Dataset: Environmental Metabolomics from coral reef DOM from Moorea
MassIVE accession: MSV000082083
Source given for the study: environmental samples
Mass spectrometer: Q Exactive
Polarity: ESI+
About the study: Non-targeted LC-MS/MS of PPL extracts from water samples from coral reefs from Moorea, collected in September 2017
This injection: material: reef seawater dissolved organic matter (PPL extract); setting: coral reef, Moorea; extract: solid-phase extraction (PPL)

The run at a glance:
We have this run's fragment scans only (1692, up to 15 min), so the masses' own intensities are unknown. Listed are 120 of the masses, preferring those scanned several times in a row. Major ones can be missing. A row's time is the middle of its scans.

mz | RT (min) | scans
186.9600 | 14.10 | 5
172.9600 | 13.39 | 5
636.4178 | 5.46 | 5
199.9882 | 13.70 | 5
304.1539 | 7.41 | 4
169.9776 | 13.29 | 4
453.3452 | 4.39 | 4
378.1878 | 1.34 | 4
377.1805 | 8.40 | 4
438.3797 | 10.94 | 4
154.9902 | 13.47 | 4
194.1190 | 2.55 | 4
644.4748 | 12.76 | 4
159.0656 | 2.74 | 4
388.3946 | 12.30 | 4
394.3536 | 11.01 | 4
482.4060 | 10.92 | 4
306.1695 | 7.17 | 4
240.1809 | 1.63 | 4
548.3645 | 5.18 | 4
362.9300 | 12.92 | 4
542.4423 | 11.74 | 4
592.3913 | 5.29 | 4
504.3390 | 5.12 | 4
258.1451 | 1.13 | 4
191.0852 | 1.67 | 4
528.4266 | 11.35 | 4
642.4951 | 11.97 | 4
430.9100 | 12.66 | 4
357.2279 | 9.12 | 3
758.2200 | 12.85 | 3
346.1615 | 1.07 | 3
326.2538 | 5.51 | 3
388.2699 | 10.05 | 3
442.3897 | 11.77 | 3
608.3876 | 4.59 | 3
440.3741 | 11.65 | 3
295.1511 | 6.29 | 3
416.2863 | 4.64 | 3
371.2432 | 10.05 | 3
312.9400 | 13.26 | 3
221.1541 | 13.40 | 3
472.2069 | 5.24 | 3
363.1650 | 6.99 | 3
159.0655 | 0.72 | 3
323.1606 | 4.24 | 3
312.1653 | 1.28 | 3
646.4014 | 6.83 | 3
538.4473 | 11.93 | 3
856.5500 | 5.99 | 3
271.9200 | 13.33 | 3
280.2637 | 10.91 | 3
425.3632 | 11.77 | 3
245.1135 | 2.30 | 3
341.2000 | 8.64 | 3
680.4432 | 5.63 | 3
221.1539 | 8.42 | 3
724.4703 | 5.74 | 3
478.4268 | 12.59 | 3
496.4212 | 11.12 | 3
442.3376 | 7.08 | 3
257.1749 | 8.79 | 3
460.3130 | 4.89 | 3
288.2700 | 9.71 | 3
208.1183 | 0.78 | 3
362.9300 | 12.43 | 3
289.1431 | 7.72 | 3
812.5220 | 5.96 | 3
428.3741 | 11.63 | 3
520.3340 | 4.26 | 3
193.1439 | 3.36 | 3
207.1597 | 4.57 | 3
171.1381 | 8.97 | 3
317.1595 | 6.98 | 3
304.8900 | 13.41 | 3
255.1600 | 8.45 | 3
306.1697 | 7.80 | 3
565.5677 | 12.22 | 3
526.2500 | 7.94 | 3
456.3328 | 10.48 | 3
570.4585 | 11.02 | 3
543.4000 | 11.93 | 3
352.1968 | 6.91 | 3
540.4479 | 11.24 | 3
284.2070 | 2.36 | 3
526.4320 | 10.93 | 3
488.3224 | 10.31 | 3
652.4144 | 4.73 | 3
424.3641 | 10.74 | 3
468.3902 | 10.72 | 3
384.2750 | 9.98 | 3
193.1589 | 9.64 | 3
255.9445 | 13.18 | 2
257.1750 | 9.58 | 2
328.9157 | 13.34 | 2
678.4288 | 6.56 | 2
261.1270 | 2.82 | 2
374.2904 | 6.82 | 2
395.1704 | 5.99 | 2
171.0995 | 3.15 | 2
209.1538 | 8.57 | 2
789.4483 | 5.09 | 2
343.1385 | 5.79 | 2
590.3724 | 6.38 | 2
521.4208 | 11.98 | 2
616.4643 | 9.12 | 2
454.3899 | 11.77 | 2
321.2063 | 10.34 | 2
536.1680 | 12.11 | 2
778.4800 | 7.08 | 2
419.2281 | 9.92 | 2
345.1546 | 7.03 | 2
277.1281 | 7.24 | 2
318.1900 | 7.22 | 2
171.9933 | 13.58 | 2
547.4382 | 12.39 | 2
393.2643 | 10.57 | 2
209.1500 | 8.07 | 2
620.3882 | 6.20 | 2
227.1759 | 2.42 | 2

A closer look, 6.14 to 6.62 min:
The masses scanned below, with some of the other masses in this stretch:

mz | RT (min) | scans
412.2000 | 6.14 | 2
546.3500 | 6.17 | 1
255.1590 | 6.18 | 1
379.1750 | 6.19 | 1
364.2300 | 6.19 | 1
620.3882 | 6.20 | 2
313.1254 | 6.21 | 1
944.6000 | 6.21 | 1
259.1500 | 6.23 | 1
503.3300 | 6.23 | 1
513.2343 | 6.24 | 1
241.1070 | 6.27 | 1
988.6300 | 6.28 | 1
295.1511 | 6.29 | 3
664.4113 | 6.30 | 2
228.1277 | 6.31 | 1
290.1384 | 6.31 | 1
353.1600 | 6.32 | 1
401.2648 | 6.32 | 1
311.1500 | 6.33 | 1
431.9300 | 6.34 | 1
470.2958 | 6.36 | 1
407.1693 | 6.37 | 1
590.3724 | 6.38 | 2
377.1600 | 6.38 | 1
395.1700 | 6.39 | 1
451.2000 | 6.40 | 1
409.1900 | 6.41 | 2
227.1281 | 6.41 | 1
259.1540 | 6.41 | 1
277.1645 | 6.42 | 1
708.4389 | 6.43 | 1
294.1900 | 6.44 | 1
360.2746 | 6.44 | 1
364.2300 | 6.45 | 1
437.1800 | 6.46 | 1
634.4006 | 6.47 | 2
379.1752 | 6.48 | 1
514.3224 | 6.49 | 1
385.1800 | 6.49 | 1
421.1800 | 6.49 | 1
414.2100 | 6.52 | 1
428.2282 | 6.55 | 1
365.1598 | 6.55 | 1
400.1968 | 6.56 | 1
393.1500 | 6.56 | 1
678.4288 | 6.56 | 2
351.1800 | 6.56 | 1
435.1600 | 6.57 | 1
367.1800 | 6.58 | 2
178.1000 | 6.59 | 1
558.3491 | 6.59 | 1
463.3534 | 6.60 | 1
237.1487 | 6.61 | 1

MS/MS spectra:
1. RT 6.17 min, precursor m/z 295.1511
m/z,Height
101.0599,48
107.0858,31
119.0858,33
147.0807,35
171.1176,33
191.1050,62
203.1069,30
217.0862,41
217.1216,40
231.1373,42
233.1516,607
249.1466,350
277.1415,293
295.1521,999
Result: Best ion formula, uncertain: C14H24NaO5+. Estimated probability 0.74.
Peaks:
- 101.0599: C5H9O2+
- 107.0858: C8H11+
- 119.0858: C9H11+
- 147.0807: C10H11O+
- 171.1176: C13H15+
- 191.1050: C10H16NaO2+
- 203.1069: C13H15O2+
- 231.1373: C13H20NaO2+
- 233.1516: C13H22NaO2+
- 249.1466: C13H22NaO3+
- 277.1415: C14H22NaO4+
- 295.1521: precursor

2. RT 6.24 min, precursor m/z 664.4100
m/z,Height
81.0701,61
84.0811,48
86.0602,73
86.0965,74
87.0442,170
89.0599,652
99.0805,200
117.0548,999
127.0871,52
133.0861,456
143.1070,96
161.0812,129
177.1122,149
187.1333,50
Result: Ion C29H62NO15+, likely [M+NH4]+ of C29H58O15; structure open. Estimated probability 0.90.
Peaks:
- 81.0701: C6H9+
- 87.0442: C4H7O2+
- 89.0599: C4H9O2+
- 99.0805: C6H11O+
- 117.0548: C5H9O3+
- 133.0861: C6H13O3+
- 143.1070: C8H15O2+
- 161.0812: C7H13O4+
- 177.1122: C8H17O4+
- 187.1333: C10H19O3+

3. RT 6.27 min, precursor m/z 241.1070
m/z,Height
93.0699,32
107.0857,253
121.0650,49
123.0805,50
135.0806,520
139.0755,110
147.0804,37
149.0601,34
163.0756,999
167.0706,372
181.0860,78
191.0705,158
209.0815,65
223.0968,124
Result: Ion C12H17O5+, likely [M+H]+ of C12H16O5; structure open. Estimated probability 0.91.
Peaks:
- 107.0857: C8H11+
- 121.0650: C8H9O+
- 123.0805: C8H11O+
- 135.0806: C9H11O+
- 139.0755: C8H11O2+
- 163.0756: C10H11O2+
- 167.0706: C9H11O3+
- 181.0860: C10H13O3+
- 191.0705: C11H11O3+
- 209.0815: C11H13O4+
- 223.0968: C12H15O4+

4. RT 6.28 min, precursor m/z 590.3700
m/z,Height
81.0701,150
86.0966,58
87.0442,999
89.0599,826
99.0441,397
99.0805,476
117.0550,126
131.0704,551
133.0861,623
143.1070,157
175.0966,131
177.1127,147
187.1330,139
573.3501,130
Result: Ranked ion formulas (unconfirmed): C33H52NO8+, score 0.38. Small ions: 117.0550 C5H9O3+, 89.0599 C4H9O2+, 87.0442 C4H7O2+, 86.0966 C5H12N+, 81.0701 C6H9+. Often a marker: 89.0599 (polyethylene glycol unit); isomers are possible.

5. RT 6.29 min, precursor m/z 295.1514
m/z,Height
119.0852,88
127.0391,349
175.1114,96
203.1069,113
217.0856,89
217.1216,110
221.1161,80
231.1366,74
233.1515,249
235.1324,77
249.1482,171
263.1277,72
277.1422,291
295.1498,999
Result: Best ion formula, uncertain: C14H24NaO5+. Estimated probability 0.74.
Peaks:
- 119.0852: C9H11+
- 127.0391: C6H7O3+
- 175.1114: C12H15O+
- 203.1069: C13H15O2+
- 231.1366: C13H20NaO2+
- 233.1515: C13H22NaO2+
- 249.1482: C13H22NaO3+
- 277.1422: C14H22NaO4+
- 295.1498: precursor

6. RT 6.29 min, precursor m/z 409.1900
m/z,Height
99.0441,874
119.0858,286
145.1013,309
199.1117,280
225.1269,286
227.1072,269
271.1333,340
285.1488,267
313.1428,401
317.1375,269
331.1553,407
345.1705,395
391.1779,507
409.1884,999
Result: Ranked ion formulas (unconfirmed): C22H25N4O4+, score 0.10. Precursor loses H2O to 391.1779. Small ions: 145.1013 C11H13+, 119.0858 C9H11+.

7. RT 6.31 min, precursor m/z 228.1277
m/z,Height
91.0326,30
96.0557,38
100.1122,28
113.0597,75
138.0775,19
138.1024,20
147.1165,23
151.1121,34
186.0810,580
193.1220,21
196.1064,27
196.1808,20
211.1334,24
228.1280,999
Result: Tentative: Ametryn (C9H17N5S, [M+H]+), N(c1nc(NCC)nc(SC)n1)C(C)C, or a close isomer.
Peaks:
- 91.0326: C2H7N2S+
- 96.0557: C4H6N3+
- 138.0775: C5H8N5+
- 138.1024: C7H12N3+
- 186.0810: C6H12N5S+
- 228.1280: precursor

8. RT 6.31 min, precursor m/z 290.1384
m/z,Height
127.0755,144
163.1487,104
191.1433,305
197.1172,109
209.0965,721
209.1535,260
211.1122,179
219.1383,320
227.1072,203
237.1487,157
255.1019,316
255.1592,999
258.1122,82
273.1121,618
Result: Ion C16H20NO4+, likely [M+NH4]+ of C16H16O4; structure open. Estimated probability 0.86.
Peaks:
- 127.0755: C7H11O2+
- 191.1433: C13H19O+
- 197.1172: C11H17O3+
- 209.0965: C15H13O+
- 211.1122: C15H15O+
- 219.1383: C14H19O2+
- 227.1072: C15H15O2+
- 255.1019: C16H15O3+
- 258.1122: C15H16NO3+
- 273.1121: C16H17O4+

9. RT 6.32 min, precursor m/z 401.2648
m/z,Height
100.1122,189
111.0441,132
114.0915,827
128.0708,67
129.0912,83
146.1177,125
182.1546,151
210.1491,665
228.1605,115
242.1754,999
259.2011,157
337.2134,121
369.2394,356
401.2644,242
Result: [M+H]+ of C20H36N2O6; a weak lead is COC(=O)CCCCCNC(=O)CCCCC(=O)NCCCCCC(=O)OC or something close to it. Estimated probability 0.51.
Peaks:
- 100.1122: C6H14N+
- 111.0441: C6H7O2+
- 114.0915: C6H12NO+
- 128.0708: C6H10NO2+
- 129.0912: C7H13O2+
- 146.1177: C7H16NO2+
- 182.1546: C11H20NO+
- 210.1491: C12H20NO2+
- 228.1605: C12H22NO3+
- 242.1754: C13H24NO3+
- 259.2011: C13H27N2O3+
- 337.2134: C18H29N2O4+
- 369.2394: C19H33N2O5+
- 401.2644: precursor

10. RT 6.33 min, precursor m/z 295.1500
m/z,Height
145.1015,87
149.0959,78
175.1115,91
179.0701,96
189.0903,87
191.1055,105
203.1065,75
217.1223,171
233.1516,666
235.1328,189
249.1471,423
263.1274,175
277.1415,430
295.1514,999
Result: Best ion formula, uncertain: C14H24NaO5+. Estimated probability 0.74.
Peaks:
- 145.1015: C11H13+
- 149.0959: C10H13O+
- 175.1115: C12H15O+
- 189.0903: C12H13O2+
- 191.1055: C10H16NaO2+
- 203.1065: C13H15O2+
- 217.1223: C14H17O2+
- 233.1516: C13H22NaO2+
- 235.1328: C14H19O3+
- 249.1471: C13H22NaO3+
- 263.1274: C13H20NaO4+
- 277.1415: C14H22NaO4+
- 295.1514: precursor

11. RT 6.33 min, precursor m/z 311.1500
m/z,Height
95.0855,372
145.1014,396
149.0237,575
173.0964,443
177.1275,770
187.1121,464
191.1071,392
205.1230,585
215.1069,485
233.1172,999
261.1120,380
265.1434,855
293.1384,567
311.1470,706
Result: Ion C16H23O6+, likely [M+H]+ of C16H22O6; structure open. Estimated probability 0.94.
Peaks:
- 95.0855: C7H11+
- 145.1014: C11H13+
- 149.0237: C8H5O3+
- 173.0964: C12H13O+
- 177.1275: C12H17O+
- 187.1121: C13H15O+
- 191.1071: C12H15O2+
- 205.1230: C13H17O2+
- 215.1069: C14H15O2+
- 233.1172: C14H17O3+
- 261.1120: C15H17O4+
- 265.1434: C15H21O4+
- 293.1384: C16H21O5+
- 311.1470: precursor

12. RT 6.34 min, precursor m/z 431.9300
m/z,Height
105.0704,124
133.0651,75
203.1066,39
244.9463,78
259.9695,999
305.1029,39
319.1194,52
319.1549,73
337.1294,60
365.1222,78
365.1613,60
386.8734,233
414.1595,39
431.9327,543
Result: Reads as inorganic or metal-containing ion. Estimated probability 0.80.

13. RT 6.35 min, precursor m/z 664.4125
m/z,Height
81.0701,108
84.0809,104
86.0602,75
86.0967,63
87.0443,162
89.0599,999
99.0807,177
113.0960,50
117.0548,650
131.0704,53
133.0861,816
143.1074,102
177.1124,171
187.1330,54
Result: Ion C29H62NO15+, likely [M+NH4]+ of C29H58O15; structure open. Estimated probability 0.90.
Peaks:
- 81.0701: C6H9+
- 87.0443: C4H7O2+
- 89.0599: C4H9O2+
- 99.0807: C6H11O+
- 113.0960: C7H13O+
- 117.0548: C5H9O3+
- 131.0704: C6H11O3+
- 133.0861: C6H13O3+
- 143.1074: C8H15O2+
- 177.1124: C8H17O4+
- 187.1330: C10H19O3+

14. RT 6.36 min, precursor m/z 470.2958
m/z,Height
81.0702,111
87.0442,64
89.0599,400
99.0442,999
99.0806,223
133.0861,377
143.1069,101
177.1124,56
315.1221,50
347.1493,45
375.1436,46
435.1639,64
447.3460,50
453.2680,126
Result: Ion C21H44NO10+, likely [M+NH4]+ of C21H40O10; structure open. Estimated probability 0.88.
Peaks:
- 81.0702: C6H9+
- 87.0442: C4H7O2+
- 89.0599: C4H9O2+
- 99.0442: C5H7O2+
- 99.0806: C6H11O+
- 133.0861: C6H13O3+
- 143.1069: C8H15O2+
- 177.1124: C8H17O4+
- 453.2680: C21H41O10+

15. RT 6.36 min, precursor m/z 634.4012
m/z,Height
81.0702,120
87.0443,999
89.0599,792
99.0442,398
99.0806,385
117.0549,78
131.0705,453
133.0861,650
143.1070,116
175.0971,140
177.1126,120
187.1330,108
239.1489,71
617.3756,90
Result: Ion C28H60NO14+, likely [M+NH4]+ of C28H56O14; structure open. Estimated probability 0.99.
Peaks:
- 81.0702: C6H9+
- 87.0443: C4H7O2+
- 89.0599: C4H9O2+
- 99.0442: C5H7O2+
- 99.0806: C6H11O+
- 117.0549: C5H9O3+
- 131.0705: C6H11O3+
- 133.0861: C6H13O3+
- 143.1070: C8H15O2+
- 175.0971: C8H15O4+
- 177.1126: C8H17O4+
- 187.1330: C10H19O3+
- 239.1489: C10H23O6+
- 617.3756: C28H57O14+

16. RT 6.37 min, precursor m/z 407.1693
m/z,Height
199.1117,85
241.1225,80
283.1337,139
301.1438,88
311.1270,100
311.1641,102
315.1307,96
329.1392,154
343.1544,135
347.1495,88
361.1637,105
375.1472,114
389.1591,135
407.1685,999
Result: Ion C21H27O8+, likely [M+H]+ of C21H26O8; structure open. Estimated probability 0.90.
Peaks:
- 199.1117: C14H15O+
- 241.1225: C16H17O2+
- 283.1337: C18H19O3+
- 301.1438: C18H21O4+
- 311.1270: C19H19O4+
- 311.1641: C20H23O3+
- 329.1392: C19H21O5+
- 343.1544: C20H23O5+
- 347.1495: C19H23O6+
- 361.1637: C20H25O6+
- 389.1591: C21H25O7+
- 407.1685: precursor

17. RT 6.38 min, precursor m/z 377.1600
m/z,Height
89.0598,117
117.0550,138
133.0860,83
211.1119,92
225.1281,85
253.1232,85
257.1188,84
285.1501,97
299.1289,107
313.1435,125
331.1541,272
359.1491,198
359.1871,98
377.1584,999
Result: Ion C20H25O7+, likely [M+H]+ of C20H24O7; structure open. Estimated probability 0.77.
Peaks:
- 89.0598: C4H9O2+
- 117.0550: C5H9O3+
- 133.0860: C6H13O3+
- 211.1119: C15H15O+
- 225.1281: C16H17O+
- 253.1232: C17H17O2+
- 257.1188: C16H17O3+
- 285.1501: C18H21O3+
- 299.1289: C18H19O4+
- 313.1435: C19H21O4+
- 331.1541: C19H23O5+
- 359.1491: C20H23O6+
- 377.1584: precursor

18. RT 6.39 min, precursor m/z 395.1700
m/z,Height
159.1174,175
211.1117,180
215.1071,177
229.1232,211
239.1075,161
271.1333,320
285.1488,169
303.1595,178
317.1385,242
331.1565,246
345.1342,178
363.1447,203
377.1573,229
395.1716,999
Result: Ion C20H27O8+, likely [M+H]+ of C20H26O8; structure open. Estimated probability 0.94.
Peaks:
- 159.1174: C12H15+
- 211.1117: C15H15O+
- 215.1071: C14H15O2+
- 229.1232: C15H17O2+
- 271.1333: C17H19O3+
- 285.1488: C18H21O3+
- 303.1595: C18H23O4+
- 317.1385: C18H21O5+
- 331.1565: C19H23O5+
- 345.1342: C19H21O6+
- 363.1447: C19H23O7+
- 395.1716: precursor

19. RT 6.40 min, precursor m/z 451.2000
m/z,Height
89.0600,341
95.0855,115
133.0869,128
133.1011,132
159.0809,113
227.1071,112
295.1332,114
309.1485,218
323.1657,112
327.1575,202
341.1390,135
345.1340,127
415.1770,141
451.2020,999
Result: Precursor loses 2 H2O to 415.1770. Small ions: 133.1011 C10H13+, 133.0869 C6H13O3+, 95.0855 C7H11+, 89.0600 C4H9O2+. Often a marker: 133.0869 (polyethylene glycol unit), 89.0600 (polyethylene glycol unit); isomers are possible.

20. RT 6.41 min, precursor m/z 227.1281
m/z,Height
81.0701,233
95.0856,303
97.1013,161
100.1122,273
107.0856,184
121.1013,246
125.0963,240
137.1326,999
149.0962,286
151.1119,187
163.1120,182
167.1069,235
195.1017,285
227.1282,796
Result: Composition C12H19O4+; not identified further. Estimated probability 0.92.
Peaks:
- 81.0701: C6H9+
- 95.0856: C7H11+
- 97.1013: C7H13+
- 107.0856: C8H11+
- 121.1013: C9H13+
- 125.0963: C8H13O+
- 137.1326: C10H17+
- 149.0962: C10H13O+
- 151.1119: C10H15O+
- 163.1120: C11H15O+
- 167.1069: C10H15O2+
- 195.1017: C11H15O3+
- 227.1282: precursor

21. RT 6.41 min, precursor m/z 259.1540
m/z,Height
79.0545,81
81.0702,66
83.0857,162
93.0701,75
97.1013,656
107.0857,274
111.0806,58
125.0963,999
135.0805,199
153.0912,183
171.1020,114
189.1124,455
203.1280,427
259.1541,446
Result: Composition C13H23O5+; not identified further. Possibly formed in the source. Estimated probability 1.00.
Peaks:
- 79.0545: C6H7+
- 81.0702: C6H9+
- 83.0857: C6H11+
- 93.0701: C7H9+
- 97.1013: C7H13+
- 107.0857: C8H11+
- 111.0806: C7H11O+
- 125.0963: C8H13O+
- 135.0805: C9H11O+
- 153.0912: C9H13O2+
- 171.1020: C9H15O3+
- 189.1124: C9H17O4+
- 203.1280: C10H19O4+
- 259.1541: precursor

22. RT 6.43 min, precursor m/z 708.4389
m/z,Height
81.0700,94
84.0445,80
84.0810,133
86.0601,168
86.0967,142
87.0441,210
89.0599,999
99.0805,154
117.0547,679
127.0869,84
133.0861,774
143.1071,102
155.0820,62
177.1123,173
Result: Best ion formula, uncertain: C31H66NO16+. Estimated probability 0.77.
Peaks:
- 81.0700: C6H9+
- 87.0441: C4H7O2+
- 89.0599: C4H9O2+
- 99.0805: C6H11O+
- 117.0547: C5H9O3+
- 133.0861: C6H13O3+
- 143.1071: C8H15O2+
- 177.1123: C8H17O4+

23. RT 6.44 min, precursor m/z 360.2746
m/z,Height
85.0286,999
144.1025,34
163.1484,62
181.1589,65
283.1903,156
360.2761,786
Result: Fragments are those of a acylcarnitine. Mass fits CAR 12:0;O, C19H37NO5, as [M+H]+.
Peaks:
- 85.0286: C4H5O2+
- 163.1484: C12H19+
- 181.1589: C12H21O+
- 283.1903: C16H27O4+
- 360.2761: precursor

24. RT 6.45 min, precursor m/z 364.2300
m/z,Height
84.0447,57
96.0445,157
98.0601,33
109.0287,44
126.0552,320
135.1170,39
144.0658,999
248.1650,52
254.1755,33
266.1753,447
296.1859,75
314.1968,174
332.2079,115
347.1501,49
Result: Small ions: 144.0658 C6H10NO3+, 84.0447 C4H6NO+.

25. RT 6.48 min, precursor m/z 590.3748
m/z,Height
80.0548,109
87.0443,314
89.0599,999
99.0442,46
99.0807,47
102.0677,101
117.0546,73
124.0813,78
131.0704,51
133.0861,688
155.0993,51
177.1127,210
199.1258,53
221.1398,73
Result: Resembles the [M+NH4]+ spectrum of undecaethylene glycol (OCCOCCOCCOCCOCCOCCOCCOCCOCCOCCOCCO, m/z 520.3328); the precursor differs by +C4H6O. Formula C26H52O13, [M+NH4]+. The formula is firmer than the structure.
Peaks:
- 87.0443: C4H7O2+
- 89.0599: C4H9O2+
- 131.0704: C6H11O3+
- 133.0861: C6H13O3+
- 177.1127: C8H17O4+
- 221.1398: C10H21O5+

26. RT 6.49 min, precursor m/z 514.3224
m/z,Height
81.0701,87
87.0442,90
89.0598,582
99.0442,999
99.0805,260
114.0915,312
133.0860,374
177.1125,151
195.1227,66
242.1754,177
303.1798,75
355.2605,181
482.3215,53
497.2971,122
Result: Composition C23H48NO11+; not identified further. Estimated probability 0.97.
Peaks:
- 81.0701: C6H9+
- 87.0442: C4H7O2+
- 89.0598: C4H9O2+
- 99.0442: C5H7O2+
- 99.0805: C6H11O+
- 133.0860: C6H13O3+
- 177.1125: C8H17O4+
- 195.1227: C8H19O5+
- 242.1754: C13H24NO3+
- 497.2971: C23H45O11+

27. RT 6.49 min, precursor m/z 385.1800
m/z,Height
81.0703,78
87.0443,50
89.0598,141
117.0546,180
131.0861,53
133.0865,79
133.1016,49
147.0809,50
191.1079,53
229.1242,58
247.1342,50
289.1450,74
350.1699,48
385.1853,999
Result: Ranked ion formulas (unconfirmed): C18H29N2O5S+, score 0.21. Small ions: 133.1016 C10H13+, 133.0865 C6H13O3+, 131.0861 C10H11+, 117.0546 C5H9O3+, 89.0598 C4H9O2+, 87.0443 C4H7O2+, 81.0703 C6H9+. Often a marker: 133.0865 (polyethylene glycol unit), 89.0598 (polyethylene glycol unit); isomers are possible.

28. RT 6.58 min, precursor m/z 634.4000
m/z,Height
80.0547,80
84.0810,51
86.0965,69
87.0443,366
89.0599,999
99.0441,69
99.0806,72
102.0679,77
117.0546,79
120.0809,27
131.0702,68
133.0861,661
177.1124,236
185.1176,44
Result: Composition C28H60NO14+; not identified further. Estimated probability 0.99.
Peaks:
- 87.0443: C4H7O2+
- 89.0599: C4H9O2+
- 99.0441: C5H7O2+
- 99.0806: C6H11O+
- 117.0546: C5H9O3+
- 131.0702: C6H11O3+
- 133.0861: C6H13O3+
- 177.1124: C8H17O4+
- 185.1176: C10H17O3+

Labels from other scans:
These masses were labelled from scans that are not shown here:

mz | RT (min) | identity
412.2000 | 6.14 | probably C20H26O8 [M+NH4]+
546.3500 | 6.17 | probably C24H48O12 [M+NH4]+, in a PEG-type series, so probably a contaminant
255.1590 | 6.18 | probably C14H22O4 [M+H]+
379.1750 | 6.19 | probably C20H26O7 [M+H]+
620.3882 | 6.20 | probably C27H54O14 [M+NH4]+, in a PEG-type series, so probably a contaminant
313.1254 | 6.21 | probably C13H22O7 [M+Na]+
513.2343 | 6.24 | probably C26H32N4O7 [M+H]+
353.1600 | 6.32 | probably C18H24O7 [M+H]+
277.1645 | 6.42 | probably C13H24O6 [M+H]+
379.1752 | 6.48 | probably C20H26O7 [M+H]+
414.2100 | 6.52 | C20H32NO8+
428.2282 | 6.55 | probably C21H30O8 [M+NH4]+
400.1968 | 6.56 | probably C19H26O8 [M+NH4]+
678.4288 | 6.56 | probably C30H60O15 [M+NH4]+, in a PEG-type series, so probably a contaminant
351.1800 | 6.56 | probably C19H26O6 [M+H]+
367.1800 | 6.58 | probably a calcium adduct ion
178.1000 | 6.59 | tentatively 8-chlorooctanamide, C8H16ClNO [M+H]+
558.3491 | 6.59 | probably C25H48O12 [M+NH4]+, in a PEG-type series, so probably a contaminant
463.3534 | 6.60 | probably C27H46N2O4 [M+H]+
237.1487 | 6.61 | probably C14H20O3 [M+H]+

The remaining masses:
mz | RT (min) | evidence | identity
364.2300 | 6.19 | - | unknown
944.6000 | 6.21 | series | probably a PEG-type polymer or detergent, in a series with steps of C2H4O
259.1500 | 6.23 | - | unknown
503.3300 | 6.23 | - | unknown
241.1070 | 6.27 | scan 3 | probably C12H16O5 [M+H]+
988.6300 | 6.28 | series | probably a PEG-type polymer or detergent, in a series with steps of C2H4O
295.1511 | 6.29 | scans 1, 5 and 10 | tentatively C14H24NaO5+
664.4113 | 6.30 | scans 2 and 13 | probably C29H58O15 [M+NH4]+, in a PEG-type series, so probably a contaminant
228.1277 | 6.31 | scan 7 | tentatively Ametryn or an isomer, C9H17N5S [M+H]+
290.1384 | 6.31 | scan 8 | probably C16H16O4 [M+NH4]+
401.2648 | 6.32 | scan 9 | tentatively COC(=O)CCCCCNC(=O)CCCCC(=O)NCCCCCC(=O)OC or an isomer, C20H36N2O6 [M+H]+, usually a lab contaminant
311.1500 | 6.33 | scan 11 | probably C16H22O6 [M+H]+
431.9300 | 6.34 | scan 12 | probably an inorganic or metal-containing ion
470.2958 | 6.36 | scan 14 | probably C21H40O10 [M+NH4]+, in a PEG-type series, so probably a contaminant
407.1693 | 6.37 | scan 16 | probably C21H26O8 [M+H]+
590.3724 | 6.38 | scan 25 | probably C26H52O13 [M+NH4]+, in a PEG-type series, so probably a contaminant
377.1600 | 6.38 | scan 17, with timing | probably [M+H-H2O]+ of the molecule that gives 395.1700 (C20H26O8)
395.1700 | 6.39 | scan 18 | probably C20H26O8 [M+H]+
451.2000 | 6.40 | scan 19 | unknown
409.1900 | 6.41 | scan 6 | unknown
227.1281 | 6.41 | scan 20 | C12H19O4+
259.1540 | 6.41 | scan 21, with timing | probably [M+H-H2O]+ of the molecule that gives 277.1645 (C13H24O6)
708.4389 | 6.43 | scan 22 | tentatively C31H66NO16+, in a PEG-type series, so probably a contaminant
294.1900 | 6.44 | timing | probably [M+NH4]+ of the molecule that gives 277.1645 (C13H24O6)
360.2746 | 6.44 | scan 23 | CAR 12:0;O, C19H37NO5 [M+H]+
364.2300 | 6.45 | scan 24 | unknown
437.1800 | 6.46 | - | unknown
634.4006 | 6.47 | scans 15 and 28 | probably C28H56O14 [M+NH4]+, in a PEG-type series, so probably a contaminant
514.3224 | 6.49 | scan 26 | C23H48NO11+, in a PEG-type series, so probably a contaminant
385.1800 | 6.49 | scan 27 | unknown
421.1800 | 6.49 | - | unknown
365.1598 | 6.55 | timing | probably [M+H-H2O]+ of the molecule that gives 400.1968 (C19H26O8)
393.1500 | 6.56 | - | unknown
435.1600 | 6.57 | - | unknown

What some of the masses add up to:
- At 6.39 min, 2 masses probably come from one molecule, C20H26O8: 395.1700 [M+H]+ and 377.1600 [M+H-H2O]+.
- At 6.42 min, 3 masses probably come from one molecule, C13H24O6: 277.1645 [M+H]+, 294.1900 [M+NH4]+ and 259.1540 [M+H-H2O]+.
- At 6.56 min, 2 masses probably come from one molecule, C19H26O8: 400.1968 [M+NH4]+ and 365.1598 [M+H-H2O]+.